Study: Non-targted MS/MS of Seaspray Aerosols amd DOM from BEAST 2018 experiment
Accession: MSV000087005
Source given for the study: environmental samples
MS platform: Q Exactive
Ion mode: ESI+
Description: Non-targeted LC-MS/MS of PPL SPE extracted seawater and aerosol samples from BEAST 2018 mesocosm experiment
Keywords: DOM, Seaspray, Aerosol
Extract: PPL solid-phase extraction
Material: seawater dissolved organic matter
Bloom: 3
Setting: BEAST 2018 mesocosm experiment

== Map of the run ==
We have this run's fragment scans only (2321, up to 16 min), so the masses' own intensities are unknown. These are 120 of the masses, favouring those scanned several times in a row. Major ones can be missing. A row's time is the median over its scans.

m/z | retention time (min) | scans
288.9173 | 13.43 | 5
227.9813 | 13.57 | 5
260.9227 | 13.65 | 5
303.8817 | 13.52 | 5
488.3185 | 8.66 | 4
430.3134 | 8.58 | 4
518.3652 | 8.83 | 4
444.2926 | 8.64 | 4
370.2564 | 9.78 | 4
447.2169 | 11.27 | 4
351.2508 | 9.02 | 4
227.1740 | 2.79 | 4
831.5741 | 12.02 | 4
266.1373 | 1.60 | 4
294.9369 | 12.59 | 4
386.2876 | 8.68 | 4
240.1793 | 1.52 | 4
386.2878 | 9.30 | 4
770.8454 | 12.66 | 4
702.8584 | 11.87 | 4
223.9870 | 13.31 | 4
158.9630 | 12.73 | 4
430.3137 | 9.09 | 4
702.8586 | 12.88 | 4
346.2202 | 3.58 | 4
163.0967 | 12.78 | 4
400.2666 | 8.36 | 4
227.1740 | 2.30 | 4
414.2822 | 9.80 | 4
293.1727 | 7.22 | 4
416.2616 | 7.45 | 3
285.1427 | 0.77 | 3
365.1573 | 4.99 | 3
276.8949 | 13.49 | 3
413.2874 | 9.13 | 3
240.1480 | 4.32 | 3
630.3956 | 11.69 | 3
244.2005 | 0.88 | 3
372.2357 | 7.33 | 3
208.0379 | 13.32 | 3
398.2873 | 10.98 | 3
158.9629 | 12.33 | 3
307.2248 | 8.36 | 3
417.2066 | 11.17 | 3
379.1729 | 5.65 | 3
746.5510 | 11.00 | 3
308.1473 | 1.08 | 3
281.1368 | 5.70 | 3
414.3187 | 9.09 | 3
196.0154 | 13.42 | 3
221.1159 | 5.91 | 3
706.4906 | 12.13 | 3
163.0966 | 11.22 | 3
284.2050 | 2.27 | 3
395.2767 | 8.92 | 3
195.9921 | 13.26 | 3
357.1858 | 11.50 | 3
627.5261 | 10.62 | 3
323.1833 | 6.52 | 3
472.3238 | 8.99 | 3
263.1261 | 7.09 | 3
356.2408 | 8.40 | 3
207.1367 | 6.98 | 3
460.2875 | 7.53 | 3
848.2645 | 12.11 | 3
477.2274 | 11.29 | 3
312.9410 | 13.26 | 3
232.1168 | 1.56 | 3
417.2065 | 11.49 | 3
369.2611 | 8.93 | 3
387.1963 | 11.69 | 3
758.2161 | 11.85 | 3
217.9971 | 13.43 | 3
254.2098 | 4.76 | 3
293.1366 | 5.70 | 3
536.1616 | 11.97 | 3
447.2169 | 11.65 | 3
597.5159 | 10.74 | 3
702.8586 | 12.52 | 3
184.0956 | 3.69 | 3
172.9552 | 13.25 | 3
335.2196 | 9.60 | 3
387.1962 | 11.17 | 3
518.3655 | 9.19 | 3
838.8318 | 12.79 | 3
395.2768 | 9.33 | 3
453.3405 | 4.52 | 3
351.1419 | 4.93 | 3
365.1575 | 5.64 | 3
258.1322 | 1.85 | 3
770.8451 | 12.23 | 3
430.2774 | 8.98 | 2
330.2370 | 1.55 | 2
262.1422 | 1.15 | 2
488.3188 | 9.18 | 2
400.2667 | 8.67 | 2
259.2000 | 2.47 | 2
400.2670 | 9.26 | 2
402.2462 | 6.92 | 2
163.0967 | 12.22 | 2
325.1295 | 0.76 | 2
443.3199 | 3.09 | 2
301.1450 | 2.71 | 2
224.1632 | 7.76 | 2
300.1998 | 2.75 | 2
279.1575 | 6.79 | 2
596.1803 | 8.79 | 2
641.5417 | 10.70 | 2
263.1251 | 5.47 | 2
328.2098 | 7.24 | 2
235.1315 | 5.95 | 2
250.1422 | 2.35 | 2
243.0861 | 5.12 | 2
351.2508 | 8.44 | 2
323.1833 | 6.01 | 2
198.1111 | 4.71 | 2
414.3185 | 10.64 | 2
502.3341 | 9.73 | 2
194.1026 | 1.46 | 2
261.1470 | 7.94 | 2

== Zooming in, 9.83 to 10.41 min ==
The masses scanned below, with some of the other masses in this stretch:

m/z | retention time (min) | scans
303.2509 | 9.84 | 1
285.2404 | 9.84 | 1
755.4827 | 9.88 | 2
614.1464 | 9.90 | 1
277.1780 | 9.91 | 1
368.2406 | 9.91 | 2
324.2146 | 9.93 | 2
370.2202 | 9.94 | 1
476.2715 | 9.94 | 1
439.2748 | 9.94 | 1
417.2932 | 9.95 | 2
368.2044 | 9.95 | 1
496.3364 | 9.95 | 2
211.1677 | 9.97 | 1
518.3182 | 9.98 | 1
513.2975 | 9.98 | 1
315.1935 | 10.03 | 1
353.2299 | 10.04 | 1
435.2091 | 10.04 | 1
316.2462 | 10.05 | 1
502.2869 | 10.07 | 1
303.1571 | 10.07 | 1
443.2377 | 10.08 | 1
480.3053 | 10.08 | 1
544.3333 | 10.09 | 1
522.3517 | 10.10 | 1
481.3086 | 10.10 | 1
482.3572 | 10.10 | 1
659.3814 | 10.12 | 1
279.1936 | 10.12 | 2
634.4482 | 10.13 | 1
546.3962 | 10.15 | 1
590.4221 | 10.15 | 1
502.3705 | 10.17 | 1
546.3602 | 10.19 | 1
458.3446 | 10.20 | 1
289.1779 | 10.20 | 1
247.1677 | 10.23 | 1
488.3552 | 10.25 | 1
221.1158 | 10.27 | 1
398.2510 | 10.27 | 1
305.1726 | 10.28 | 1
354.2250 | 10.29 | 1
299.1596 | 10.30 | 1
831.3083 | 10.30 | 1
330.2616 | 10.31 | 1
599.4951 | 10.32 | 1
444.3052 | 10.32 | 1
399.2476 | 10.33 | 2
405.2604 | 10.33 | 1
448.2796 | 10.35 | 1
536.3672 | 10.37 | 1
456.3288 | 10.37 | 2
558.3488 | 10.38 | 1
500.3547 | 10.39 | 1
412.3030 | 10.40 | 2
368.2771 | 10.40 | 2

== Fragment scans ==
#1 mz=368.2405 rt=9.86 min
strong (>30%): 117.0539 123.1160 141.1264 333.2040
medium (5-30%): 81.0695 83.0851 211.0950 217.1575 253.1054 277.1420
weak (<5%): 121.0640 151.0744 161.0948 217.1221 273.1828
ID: The ion is C20H34NO5+.
Fragment ions: 333.2040 = C20H29O4+ loss of H2O + NH3; 273.1828 = C18H25O2+; 253.1054 = C13H17O5+; 217.1575 = C15H21O+; 211.0950 = C11H15O4+; 151.0744 = C9H11O2+; 141.1264 = C9H17O+; 123.1160 = C9H15+; 117.0539 = C5H9O3+; 83.0851 = C6H11+; 81.0695 = C6H9+

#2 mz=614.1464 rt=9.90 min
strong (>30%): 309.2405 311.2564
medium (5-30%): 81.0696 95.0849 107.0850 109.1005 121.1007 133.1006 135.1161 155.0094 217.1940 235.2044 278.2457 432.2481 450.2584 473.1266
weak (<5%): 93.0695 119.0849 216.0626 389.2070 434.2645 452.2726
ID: Small ions: 135.1161 C10H15+, 133.1006 C10H13+, 121.1007 C9H13+, 109.1005 C8H13+, 107.0850 C8H11+, 95.0849 C7H11+, 81.0696 C6H9+.

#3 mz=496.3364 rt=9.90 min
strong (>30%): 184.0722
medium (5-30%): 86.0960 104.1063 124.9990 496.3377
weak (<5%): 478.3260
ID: [M+H]+ of LPC 16:0, C24H50NO7P (rule-based lipid annotation).
Fragment ions: 496.3377 = C24H51NO7P+ precursor; 184.0722 = C5H15NO4P+; 124.9990 = C2H6O4P+; 104.1063 = C5H14NO+; 86.0960 = C5H12N+

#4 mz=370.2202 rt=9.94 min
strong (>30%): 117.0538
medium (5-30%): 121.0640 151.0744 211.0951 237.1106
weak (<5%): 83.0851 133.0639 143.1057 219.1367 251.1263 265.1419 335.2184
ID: Tentative formulas, best first: C19H32NO6+ 0.78. If right, neutral C19H28O6, [M+NH4]+. If C19H32NO6+: assigned ions: 237.1106 C13H17O4+, 211.0951 C11H15O4+, 151.0744 C9H11O2+, 121.0640 C8H9O+, 117.0538 C5H9O3+.

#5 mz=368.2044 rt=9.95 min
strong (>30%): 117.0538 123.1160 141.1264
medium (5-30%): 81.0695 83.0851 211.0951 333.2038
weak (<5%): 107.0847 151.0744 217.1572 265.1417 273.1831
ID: Tentative composition C19H30NO6+.
Fragment ions: 265.1417 = C15H21O4+; 217.1572 = C15H21O+; 211.0951 = C11H15O4+; 141.1264 = C9H17O+; 123.1160 = C9H15+; 117.0538 = C5H9O3+; 83.0851 = C6H11+; 81.0695 = C6H9+

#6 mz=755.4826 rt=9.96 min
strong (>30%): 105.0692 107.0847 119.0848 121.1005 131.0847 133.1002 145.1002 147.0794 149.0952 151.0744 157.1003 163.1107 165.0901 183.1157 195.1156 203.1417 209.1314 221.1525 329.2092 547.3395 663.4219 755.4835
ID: Tentative formulas, best first: C48H67O7+ 0.69. If right, neutral C48H66O7, [M+H]+. If C48H67O7+: peaks explained: 663.4219 C41H59O7+, 547.3395 C35H47O5+, 329.2092 C21H29O3+, 221.1525 C14H21O2+, 209.1314 C16H17+, 203.1417 C14H19O+, 195.1156 C15H15+, 183.1157 C14H15+, 165.0901 C10H13O2+, 163.1107 C11H15O+, 157.1003 C12H13+, 151.0744 C9H11O2+, 149.0952 C10H13O+, 147.0794 C10H11O+, 145.1002 C11H13+, 133.1002 C10H13+, 131.0847 C10H11+, 121.1005 C9H13+, 119.0848 C9H11+, 107.0847 C8H11+, 105.0692 C8H9+.

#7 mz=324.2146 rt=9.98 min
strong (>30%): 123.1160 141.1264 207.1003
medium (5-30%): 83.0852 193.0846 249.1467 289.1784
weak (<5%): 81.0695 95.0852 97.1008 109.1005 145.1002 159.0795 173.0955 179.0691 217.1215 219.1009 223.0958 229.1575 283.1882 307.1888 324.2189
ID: The ion is C18H30NO4+. Likely class: Benzene and substituted derivatives.
Fragment ions: 289.1784 = C18H25O3+ loss of H2O + NH3; 249.1467 = C15H21O3+ loss of C3H9NO; 229.1575 = C16H21O+; 207.1003 = C12H15O3+; 193.0846 = C11H13O3+; 159.0795 = C11H11O+; 145.1002 = C11H13+; 141.1264 = C9H17O+; 123.1160 = C9H15+; 83.0852 = C6H11+

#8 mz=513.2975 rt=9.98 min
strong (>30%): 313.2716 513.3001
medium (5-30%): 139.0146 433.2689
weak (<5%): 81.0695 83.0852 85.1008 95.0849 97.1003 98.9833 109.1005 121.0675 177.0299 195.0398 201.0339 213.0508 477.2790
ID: Tentative formulas, best first: C24H50O7PS+ 0.43; C29H46NaO4S+ 0.11. Small ions: 95.0849 C7H11+, 85.1008 C6H13+, 81.0695 C6H9+.

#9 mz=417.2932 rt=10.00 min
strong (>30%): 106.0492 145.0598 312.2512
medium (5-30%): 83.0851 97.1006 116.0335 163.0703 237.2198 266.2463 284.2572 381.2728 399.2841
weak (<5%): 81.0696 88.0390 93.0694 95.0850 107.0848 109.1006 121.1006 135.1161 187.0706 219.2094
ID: Ion C21H41N2O6+, likely [M+H]+ of C21H40N2O6; structure open. Likely class: Carboxylic acids and derivatives.
Fragment ions: 381.2728 = C21H37N2O4+ loss of 2 H2O; 312.2512 = C18H34NO3+; 284.2572 = C17H34NO2+; 266.2463 = C17H32NO+; 237.2198 = C16H29O+; 187.0706 = C7H11N2O4+; 163.0703 = C5H11N2O4+; 145.0598 = C5H9N2O3+; 121.1006 = C9H13+; 116.0335 = C4H6NO3+; 107.0848 = C8H11+; 106.0492 = C3H8NO3+; 97.1006 = C7H13+; 95.0850 = C7H11+; 83.0851 = C6H11+; 81.0696 = C6H9+
Ranked candidates for C21H40N2O6 [M+H]+: CCCCCCCCCCCCCC(O)CC(=O)NCC(=O)NC(CO)C(=O)O (in silico) 0.15; CC(C)CCCCCCCCCCC(O)CC(=O)NCC(=O)NC(CO)C(=O)O (in silico) 0.06; not listed 0.79

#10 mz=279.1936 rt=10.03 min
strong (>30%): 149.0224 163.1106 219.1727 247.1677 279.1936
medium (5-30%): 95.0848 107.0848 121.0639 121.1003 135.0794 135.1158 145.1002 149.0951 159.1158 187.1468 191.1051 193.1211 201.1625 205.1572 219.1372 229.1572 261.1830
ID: The ion is C17H27O3+.
Fragment ions: 279.1936 = C17H27O3+ precursor; 261.1830 = C17H25O2+ loss of H2O; 247.1677 = C16H23O2+ loss of CH4O; 229.1572 = C16H21O+; 219.1727 = C15H23O+ loss of C2H4O2; 219.1372 = C14H19O2+ loss of C3H8O; 205.1572 = C14H21O+ loss of C3H6O2; 201.1625 = C15H21+ loss of C2H6O3; 193.1211 = C12H17O2+ loss of C5H10O; 191.1051 = C12H15O2+ loss of C5H12O; 187.1468 = C14H19+ loss of C3H8O3; 163.1106 = C11H15O+; 159.1158 = C12H15+; 149.0951 = C10H13O+; 145.1002 = C11H13+; 135.1158 = C10H15+; 135.0794 = C9H11O+; 121.1003 = C9H13+; 121.0639 = C8H9O+; 107.0848 = C8H11+; 95.0848 = C7H11+

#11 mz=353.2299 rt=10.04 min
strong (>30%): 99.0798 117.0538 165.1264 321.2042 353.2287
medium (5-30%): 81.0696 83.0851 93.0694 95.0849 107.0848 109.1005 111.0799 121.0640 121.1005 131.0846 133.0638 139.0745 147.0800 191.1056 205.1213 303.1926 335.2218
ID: The ion is C20H33O5+.
Fragment ions: 353.2287 = C20H33O5+ precursor; 321.2042 = C19H29O4+ loss of CH4O; 303.1926 = C19H27O3+; 205.1213 = C13H17O2+; 191.1056 = C12H15O2+; 165.1264 = C11H17O+; 147.0800 = C10H11O+; 139.0745 = C8H11O2+; 133.0638 = C9H9O+; 131.0846 = C10H11+; 121.1005 = C9H13+; 121.0640 = C8H9O+; 117.0538 = C5H9O3+; 111.0799 = C7H11O+; 109.1005 = C8H13+; 107.0848 = C8H11+; 99.0798 = C6H11O+; 95.0849 = C7H11+; 93.0694 = C7H9+; 83.0851 = C6H11+; 81.0696 = C6H9+

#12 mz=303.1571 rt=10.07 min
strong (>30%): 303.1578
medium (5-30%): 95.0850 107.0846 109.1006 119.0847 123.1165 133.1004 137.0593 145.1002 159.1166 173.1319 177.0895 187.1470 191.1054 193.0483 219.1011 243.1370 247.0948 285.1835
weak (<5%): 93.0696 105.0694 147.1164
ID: The ion is C18H23O4+.
Fragment ions: 303.1578 = C18H23O4+ precursor; 247.0948 = C14H15O4+ loss of C4H8; 243.1370 = C16H19O2+ loss of C2H4O2; 219.1011 = C13H15O3+ loss of C5H8O; 193.0483 = C10H9O4+; 191.1054 = C12H15O2+; 187.1470 = C14H19+; 177.0895 = C11H13O2+; 173.1319 = C13H17+; 159.1166 = C12H15+; 147.1164 = C11H15+; 145.1002 = C11H13+; 137.0593 = C8H9O2+; 133.1004 = C10H13+; 123.1165 = C9H15+; 119.0847 = C9H11+; 109.1006 = C8H13+; 107.0846 = C8H11+; 105.0694 = C8H9+; 95.0850 = C7H11+; 93.0696 = C7H9+

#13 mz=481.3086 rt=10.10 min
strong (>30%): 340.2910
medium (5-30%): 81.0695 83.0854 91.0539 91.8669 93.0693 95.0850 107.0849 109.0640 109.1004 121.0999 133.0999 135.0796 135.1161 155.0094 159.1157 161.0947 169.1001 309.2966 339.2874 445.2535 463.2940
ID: Tentative composition C23H47NO7P+. The selected precursor is its M+1 isotope peak.

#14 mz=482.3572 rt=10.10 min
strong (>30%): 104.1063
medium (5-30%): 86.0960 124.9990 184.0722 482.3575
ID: Likely the lipid LPC O-16:0 (C24H52NO6P, [M+H]+).
Fragment ions: 482.3575 = C24H53NO6P+ precursor; 184.0722 = C5H15NO4P+; 124.9990 = C2H6O4P+; 104.1063 = C5H14NO+; 86.0960 = C5H12N+

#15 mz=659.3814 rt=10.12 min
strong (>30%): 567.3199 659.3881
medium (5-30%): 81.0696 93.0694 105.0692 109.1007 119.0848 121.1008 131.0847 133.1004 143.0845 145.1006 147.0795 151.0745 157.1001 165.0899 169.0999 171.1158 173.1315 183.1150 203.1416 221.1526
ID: Tentative formulas, best first: C41H56O5P+ 0.25; C31H55N4O11+ 0.20. Small ions: 173.1315 C13H17+, 171.1158 C13H15+, 169.0999 C13H13+, 165.0899 C10H13O2+, 157.1001 C12H13+, 151.0745 C9H11O2+, 145.1006 C11H13+, 143.0845 C11H11+, 133.1004 C10H13+, 131.0847 C10H11+, 121.1008 C9H13+, 119.0848 C9H11+, 109.1007 C8H13+, 105.0692 C8H9+, 93.0694 C7H9+, 81.0696 C6H9+.

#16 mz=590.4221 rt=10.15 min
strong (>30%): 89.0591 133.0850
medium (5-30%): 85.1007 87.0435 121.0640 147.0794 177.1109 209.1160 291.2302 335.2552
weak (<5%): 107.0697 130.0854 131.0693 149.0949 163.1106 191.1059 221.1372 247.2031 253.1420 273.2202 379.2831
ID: Tentatively CCCCCCCCCc1ccc(OCCOCCOCCOCCOCCOCCOCCOCCO)cc1 or a related isomer (C31H56O9, [M+NH4]+). Likely class: Phenol ethers.
Fragment ions: 291.2302 = C19H31O2+; 253.1420 = C14H21O4+; 209.1160 = C12H17O3+; 147.0794 = C10H11O+; 131.0693 = C6H11O3+; 121.0640 = C8H9O+; 87.0435 = C4H7O2+; 85.1007 = C6H13+
Ranked candidates for C31H56O9 [M+NH4]+: CCCCCCCCCc1ccc(OCCOCCOCCOCCOCCOCCOCCOCCO)cc1 0.30; CCCCCCC(C)(C)c1ccc(OCCOCCOCCOCCOCCOCCOCCOCCO)cc1 0.20; not listed 0.50

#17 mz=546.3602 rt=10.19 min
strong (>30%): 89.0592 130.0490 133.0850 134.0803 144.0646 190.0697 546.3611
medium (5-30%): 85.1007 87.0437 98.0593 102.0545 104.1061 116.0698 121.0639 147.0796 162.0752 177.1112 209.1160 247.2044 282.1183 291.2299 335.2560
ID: Tentative composition C28H52NO9+. This scan alone may not settle the call.
Fragment ions: 546.3611 = C28H52NO9+ precursor; 335.2560 = C21H35O3+; 291.2299 = C19H31O2+; 247.2044 = C17H27O+; 209.1160 = C12H17O3+; 190.0697 = C7H12NO5+; 177.1112 = C8H17O4+; 162.0752 = C6H12NO4+; 147.0796 = C10H11O+; 133.0850 = C6H13O3+; 121.0639 = C8H9O+; 89.0592 = C4H9O2+; 87.0437 = C4H7O2+; 85.1007 = C6H13+

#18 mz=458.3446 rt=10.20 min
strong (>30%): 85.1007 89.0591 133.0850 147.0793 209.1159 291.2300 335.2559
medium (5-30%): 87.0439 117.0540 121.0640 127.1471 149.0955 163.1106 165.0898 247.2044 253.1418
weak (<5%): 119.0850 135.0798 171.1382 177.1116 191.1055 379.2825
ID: Tentatively CCCCCCCCCc1ccc(OCCOCCOCCOCCOCCO)cc1 or a related isomer (C25H44O6, [M+NH4]+). Likely class: Benzene and substituted derivatives.
Fragment ions: 379.2825 = C23H39O4+; 247.2044 = C17H27O+; 209.1159 = C12H17O3+; 165.0898 = C10H13O2+; 163.1106 = C11H15O+; 149.0955 = C10H13O+; 147.0793 = C10H11O+; 135.0798 = C9H11O+; 127.1471 = C9H19+; 121.0640 = C8H9O+; 119.0850 = C9H11+; 117.0540 = C5H9O3+; 87.0439 = C4H7O2+; 85.1007 = C6H13+
Ranked candidates for C25H44O6 [M+NH4]+: CCCCCCCCCc1ccc(OCCOCCOCCOCCOCCO)cc1 0.34; CCCCCCC(C)(C)c1ccc(OCCOCCOCCOCCOCCO)cc1 0.27; not listed 0.39

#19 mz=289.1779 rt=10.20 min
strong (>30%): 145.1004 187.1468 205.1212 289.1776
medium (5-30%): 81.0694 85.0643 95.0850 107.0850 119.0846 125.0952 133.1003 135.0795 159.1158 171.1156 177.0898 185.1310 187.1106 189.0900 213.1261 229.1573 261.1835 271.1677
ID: The ion is C18H25O3+.
Fragment ions: 289.1776 = C18H25O3+ precursor; 271.1677 = C18H23O2+ loss of H2O; 261.1835 = C17H25O2+ loss of CO; 229.1573 = C16H21O+ loss of C2H4O2; 213.1261 = C15H17O+ loss of C3H8O2; 205.1212 = C13H17O2+ loss of C5H8O; 189.0900 = C12H13O2+; 187.1468 = C14H19+; 187.1106 = C13H15O+; 185.1310 = C14H17+; 177.0898 = C11H13O2+; 171.1156 = C13H15+; 159.1158 = C12H15+; 145.1004 = C11H13+; 135.0795 = C9H11O+; 133.1003 = C10H13+; 125.0952 = C8H13O+; 119.0846 = C9H11+; 107.0850 = C8H11+; 95.0850 = C7H11+; 85.0643 = C5H9O+; 81.0694 = C6H9+

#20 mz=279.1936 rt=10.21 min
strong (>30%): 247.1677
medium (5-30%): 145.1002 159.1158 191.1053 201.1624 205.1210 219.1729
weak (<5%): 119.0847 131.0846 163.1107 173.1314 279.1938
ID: The ion is C17H27O3+.
Fragment ions: 279.1938 = C17H27O3+ precursor; 247.1677 = C16H23O2+ loss of CH4O; 219.1729 = C15H23O+ loss of C2H4O2; 205.1210 = C13H17O2+ loss of C4H10O; 201.1624 = C15H21+ loss of C2H6O3; 191.1053 = C12H15O2+ loss of C5H12O; 159.1158 = C12H15+; 145.1002 = C11H13+

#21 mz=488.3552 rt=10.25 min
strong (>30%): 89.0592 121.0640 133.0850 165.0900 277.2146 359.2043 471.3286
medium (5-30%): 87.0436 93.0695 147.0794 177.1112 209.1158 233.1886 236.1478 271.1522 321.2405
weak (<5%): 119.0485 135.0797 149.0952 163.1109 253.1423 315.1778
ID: Likely CC(C)(C)CC(C)(C)c1ccc(OCCOCCOCCOCCOCCOCCO)cc1 (C26H46O7, [M+NH4]+). Likely class: Benzene and substituted derivatives.
Fragment ions: 471.3286 = C26H47O7+ loss of NH3; 359.2043 = C18H31O7+; 315.1778 = C16H27O6+; 271.1522 = C14H23O5+; 236.1478 = C10H22NO5+; 233.1886 = C16H25O+; 209.1158 = C12H17O3+; 165.0900 = C10H13O2+; 147.0794 = C10H11O+; 121.0640 = C8H9O+; 93.0695 = C7H9+; 87.0436 = C4H7O2+
Ranked candidates for C26H46O7 [M+NH4]+: CC(C)(C)CC(C)(C)c1ccc(OCCOCCOCCOCCOCCOCCO)cc1 0.78; not listed 0.22

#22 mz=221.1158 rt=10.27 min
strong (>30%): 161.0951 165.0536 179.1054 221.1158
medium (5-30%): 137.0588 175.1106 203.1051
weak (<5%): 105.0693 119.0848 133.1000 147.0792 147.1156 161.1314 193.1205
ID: Ion C13H17O3+, likely [M+H]+ of C13H16O3; structure open.
Fragment ions: 221.1158 = C13H17O3+ precursor; 203.1051 = C13H15O2+ loss of H2O; 179.1054 = C11H15O2+ loss of C2H2O; 175.1106 = C12H15O+ loss of CH2O2; 165.0536 = C9H9O3+ loss of C4H8; 161.0951 = C11H13O+ loss of C2H4O2; 137.0588 = C8H9O2+ loss of C5H8O; 133.1000 = C10H13+ loss of C3H4O3
Ranked candidates for C13H16O3 [M+H]+: CC(=O)C=CC12OC1(C)C=CC(=O)C2(C)C 0.29; 7-tert-butyl-1-oxaspiro[4.5]deca-6,9-diene-2,8-dione, CC(C)(C)C1=CC2(C=CC1=O)CCC(=O)O2 0.05; not listed 0.66

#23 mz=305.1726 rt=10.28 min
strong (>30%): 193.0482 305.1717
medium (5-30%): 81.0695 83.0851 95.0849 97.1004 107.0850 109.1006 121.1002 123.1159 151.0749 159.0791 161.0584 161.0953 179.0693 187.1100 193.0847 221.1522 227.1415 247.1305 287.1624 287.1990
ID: The ion is C18H25O4+.
Fragment ions: 305.1717 = C18H25O4+ precursor; 287.1624 = C18H23O3+ loss of H2O; 247.1305 = C15H19O3+ loss of C3H6O; 227.1415 = C16H19O+ loss of C2H6O3; 221.1522 = C14H21O2+ loss of C4H4O2; 193.0847 = C11H13O3+; 193.0482 = C10H9O4+; 187.1100 = C13H15O+; 179.0693 = C10H11O3+; 161.0953 = C11H13O+; 161.0584 = C10H9O2+; 159.0791 = C11H11O+; 151.0749 = C9H11O2+; 123.1159 = C9H15+; 121.1002 = C9H13+; 109.1006 = C8H13+; 107.0850 = C8H11+; 97.1004 = C7H13+; 95.0849 = C7H11+; 83.0851 = C6H11+; 81.0695 = C6H9+

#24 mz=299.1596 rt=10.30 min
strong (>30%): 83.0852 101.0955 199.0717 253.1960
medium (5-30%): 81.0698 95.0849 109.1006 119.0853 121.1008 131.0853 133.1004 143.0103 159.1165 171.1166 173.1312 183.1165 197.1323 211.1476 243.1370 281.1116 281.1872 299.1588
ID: [M+H]+ of C12H27O6P; probably Bis(2-butoxyethyl) hydrogen phosphate, CCCCOCCOP(=O)(O)OCCOCCCC or a near isomer. Likely class: Organic phosphoric acids and derivatives.
Fragment ions: 299.1588 = C12H28O6P+ precursor; 199.0717 = C6H16O5P+; 159.1165 = C12H15+; 143.0103 = C2H8O5P+; 133.1004 = C10H13+; 131.0853 = C10H11+; 121.1008 = C9H13+; 119.0853 = C9H11+; 109.1006 = C8H13+; 101.0955 = C6H13O+; 95.0849 = C7H11+; 83.0852 = C6H11+; 81.0698 = C6H9+
Ranked candidates for C12H27O6P [M+H]+: Bis(2-butoxyethyl) hydrogen phosphate, CCCCOCCOP(=O)(O)OCCOCCCC 0.24; not listed 0.76

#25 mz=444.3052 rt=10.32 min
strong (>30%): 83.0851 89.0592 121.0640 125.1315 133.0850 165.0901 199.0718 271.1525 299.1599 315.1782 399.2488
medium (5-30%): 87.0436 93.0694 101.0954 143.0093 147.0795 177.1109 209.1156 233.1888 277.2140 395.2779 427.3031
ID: Tentative composition C20H47NO7P+. This scan alone may not settle the call.
Fragment ions: 399.2488 = C18H40O7P+ loss of C2H7N; 299.1599 = C12H28O6P+; 277.2140 = C18H29O2+; 233.1888 = C16H25O+; 209.1156 = C12H17O3+; 199.0718 = C6H16O5P+; 177.1109 = C8H17O4+; 165.0901 = C10H13O2+; 147.0795 = C10H11O+; 143.0093 = C2H8O5P+; 133.0850 = C6H13O3+; 125.1315 = C9H17+; 121.0640 = C8H9O+; 101.0954 = C6H13O+; 93.0694 = C7H9+; 89.0592 = C4H9O2+; 87.0436 = C4H7O2+; 83.0851 = C6H11+

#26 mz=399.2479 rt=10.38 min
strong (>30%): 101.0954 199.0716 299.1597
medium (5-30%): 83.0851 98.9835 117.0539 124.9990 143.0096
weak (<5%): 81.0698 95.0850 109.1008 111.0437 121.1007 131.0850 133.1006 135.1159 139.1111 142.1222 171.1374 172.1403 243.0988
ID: [M+H]+ of C18H39O7P. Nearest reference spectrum Tri(butoxyethyl)phosphate, CCCCOCCOP(=O)(OCCOCCCC)OCCOCCCC; the fit is partial, so an isomer is as likely. Class: Organic acids and derivatives > Organic phosphoric acids and derivatives.
Fragment ions: 299.1597 = C12H28O6P+; 199.0716 = C6H16O5P+; 143.0096 = C2H8O5P+; 124.9990 = C2H6O4P+; 101.0954 = C6H13O+; 98.9835 = H4O4P+; 83.0851 = C6H11+

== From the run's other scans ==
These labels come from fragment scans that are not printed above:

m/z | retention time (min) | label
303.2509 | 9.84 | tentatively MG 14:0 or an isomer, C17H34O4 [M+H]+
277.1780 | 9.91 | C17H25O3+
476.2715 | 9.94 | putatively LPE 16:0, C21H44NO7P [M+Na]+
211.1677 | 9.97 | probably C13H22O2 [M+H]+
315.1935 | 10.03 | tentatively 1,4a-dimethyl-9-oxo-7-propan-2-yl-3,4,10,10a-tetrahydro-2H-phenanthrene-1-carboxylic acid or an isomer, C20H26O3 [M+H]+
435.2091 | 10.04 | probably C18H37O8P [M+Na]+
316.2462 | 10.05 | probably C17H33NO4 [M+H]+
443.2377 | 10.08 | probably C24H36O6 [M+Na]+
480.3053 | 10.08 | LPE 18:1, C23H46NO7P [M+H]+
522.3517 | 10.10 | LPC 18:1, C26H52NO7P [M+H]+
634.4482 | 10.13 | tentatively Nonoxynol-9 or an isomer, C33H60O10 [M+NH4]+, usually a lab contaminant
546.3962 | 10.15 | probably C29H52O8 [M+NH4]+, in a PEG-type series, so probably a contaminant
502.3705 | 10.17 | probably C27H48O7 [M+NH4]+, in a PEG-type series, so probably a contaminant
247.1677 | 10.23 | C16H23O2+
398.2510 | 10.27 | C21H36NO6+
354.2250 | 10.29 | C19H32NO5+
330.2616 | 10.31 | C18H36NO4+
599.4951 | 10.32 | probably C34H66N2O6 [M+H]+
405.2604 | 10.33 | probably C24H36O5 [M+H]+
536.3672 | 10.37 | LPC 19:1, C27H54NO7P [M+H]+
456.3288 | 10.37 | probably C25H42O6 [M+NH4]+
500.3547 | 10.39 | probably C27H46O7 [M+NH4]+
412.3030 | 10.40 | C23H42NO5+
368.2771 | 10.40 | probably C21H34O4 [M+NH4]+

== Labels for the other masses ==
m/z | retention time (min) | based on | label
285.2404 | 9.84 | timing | probably [M+H-H2O]+ of the molecule that gives 303.2509 (tentatively MG 14:0 or an isomer)
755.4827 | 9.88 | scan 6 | unassigned
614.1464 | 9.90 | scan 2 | unassigned
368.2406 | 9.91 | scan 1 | C20H34NO5+
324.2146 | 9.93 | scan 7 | C18H30NO4+
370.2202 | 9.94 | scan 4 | unassigned
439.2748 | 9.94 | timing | probably [M+Na]+ of the molecule that gives 417.2932 (C21H40N2O6)
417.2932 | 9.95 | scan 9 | probably C21H40N2O6 [M+H]+
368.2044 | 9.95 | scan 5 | tentatively C19H30NO6+
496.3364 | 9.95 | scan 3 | LPC 16:0, C24H50NO7P [M+H]+
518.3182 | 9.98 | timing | probably [M+Na]+ of the molecule that gives 496.3364 (LPC 16:0)
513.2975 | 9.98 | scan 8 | unassigned
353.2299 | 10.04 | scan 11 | C20H33O5+
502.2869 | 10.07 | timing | probably [M+Na]+ of the molecule that gives 480.3053 (LPE 18:1)
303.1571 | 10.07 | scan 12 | C18H23O4+
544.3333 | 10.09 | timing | probably [M+Na]+ of the molecule that gives 522.3517 (LPC 18:1)
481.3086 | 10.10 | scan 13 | perhaps an isotope peak of C23H47NO7P+
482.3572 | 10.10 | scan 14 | likely LPC O-16:0, C24H52NO6P [M+H]+
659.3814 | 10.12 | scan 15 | unassigned
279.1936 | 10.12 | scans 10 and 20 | C17H27O3+
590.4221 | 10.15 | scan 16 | tentatively CCCCCCCCCc1ccc(OCCOCCOCCOCCOCCOCCOCCOCCO)cc1 or an isomer, C31H56O9 [M+NH4]+, usually a lab contaminant
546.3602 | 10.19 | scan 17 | tentatively C28H52NO9+, in a PEG-type series, so probably a contaminant
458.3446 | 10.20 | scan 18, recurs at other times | tentatively CCCCCCCCCc1ccc(OCCOCCOCCOCCOCCO)cc1 or an isomer, C25H44O6 [M+NH4]+, usually a lab contaminant (perhaps background, or a peak's tail)
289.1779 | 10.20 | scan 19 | C18H25O3+
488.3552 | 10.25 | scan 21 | likely CC(C)(C)CC(C)(C)c1ccc(OCCOCCOCCOCCOCCOCCO)cc1, C26H46O7 [M+NH4]+, usually a lab contaminant
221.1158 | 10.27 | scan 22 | probably C13H16O3 [M+H]+
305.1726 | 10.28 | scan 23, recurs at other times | C18H25O4+ (perhaps background, or a peak's tail)
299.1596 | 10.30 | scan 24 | likely Bis(2-butoxyethyl) hydrogen phosphate or an isomer, C12H27O6P [M+H]+, usually a lab contaminant
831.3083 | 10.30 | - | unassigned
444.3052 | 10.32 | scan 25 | tentatively C20H47NO7P+
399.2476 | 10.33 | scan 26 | tentatively Tri(butoxyethyl)phosphate or an isomer, C18H39O7P [M+H]+, usually a lab contaminant
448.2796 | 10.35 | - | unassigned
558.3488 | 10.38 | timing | probably [M+Na]+ of the molecule that gives 536.3672 (LPC 19:1)

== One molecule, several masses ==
- At 9.84 min, 2 masses probably come from one molecule, tentatively MG 14:0 or an isomer (C17H34O4): 303.2509 [M+H]+ and 285.2404 [M+H-H2O]+.
- At 9.95 min, 2 masses probably come from one molecule, C21H40N2O6: 417.2932 [M+H]+ and 439.2748 [M+Na]+.
- At 9.95 min, 2 masses probably come from one molecule, LPC 16:0 (C24H50NO7P): 496.3364 [M+H]+ and 518.3182 [M+Na]+.
- At 10.08 min, 2 masses probably come from one molecule, LPE 18:1 (C23H46NO7P): 480.3053 [M+H]+ and 502.2869 [M+Na]+.
- At 10.10 min, 2 masses probably come from one molecule, LPC 18:1 (C26H52NO7P): 522.3517 [M+H]+ and 544.3333 [M+Na]+.
- At 10.37 min, 2 masses probably come from one molecule, LPC 19:1 (C27H54NO7P): 536.3672 [M+H]+ and 558.3488 [M+Na]+.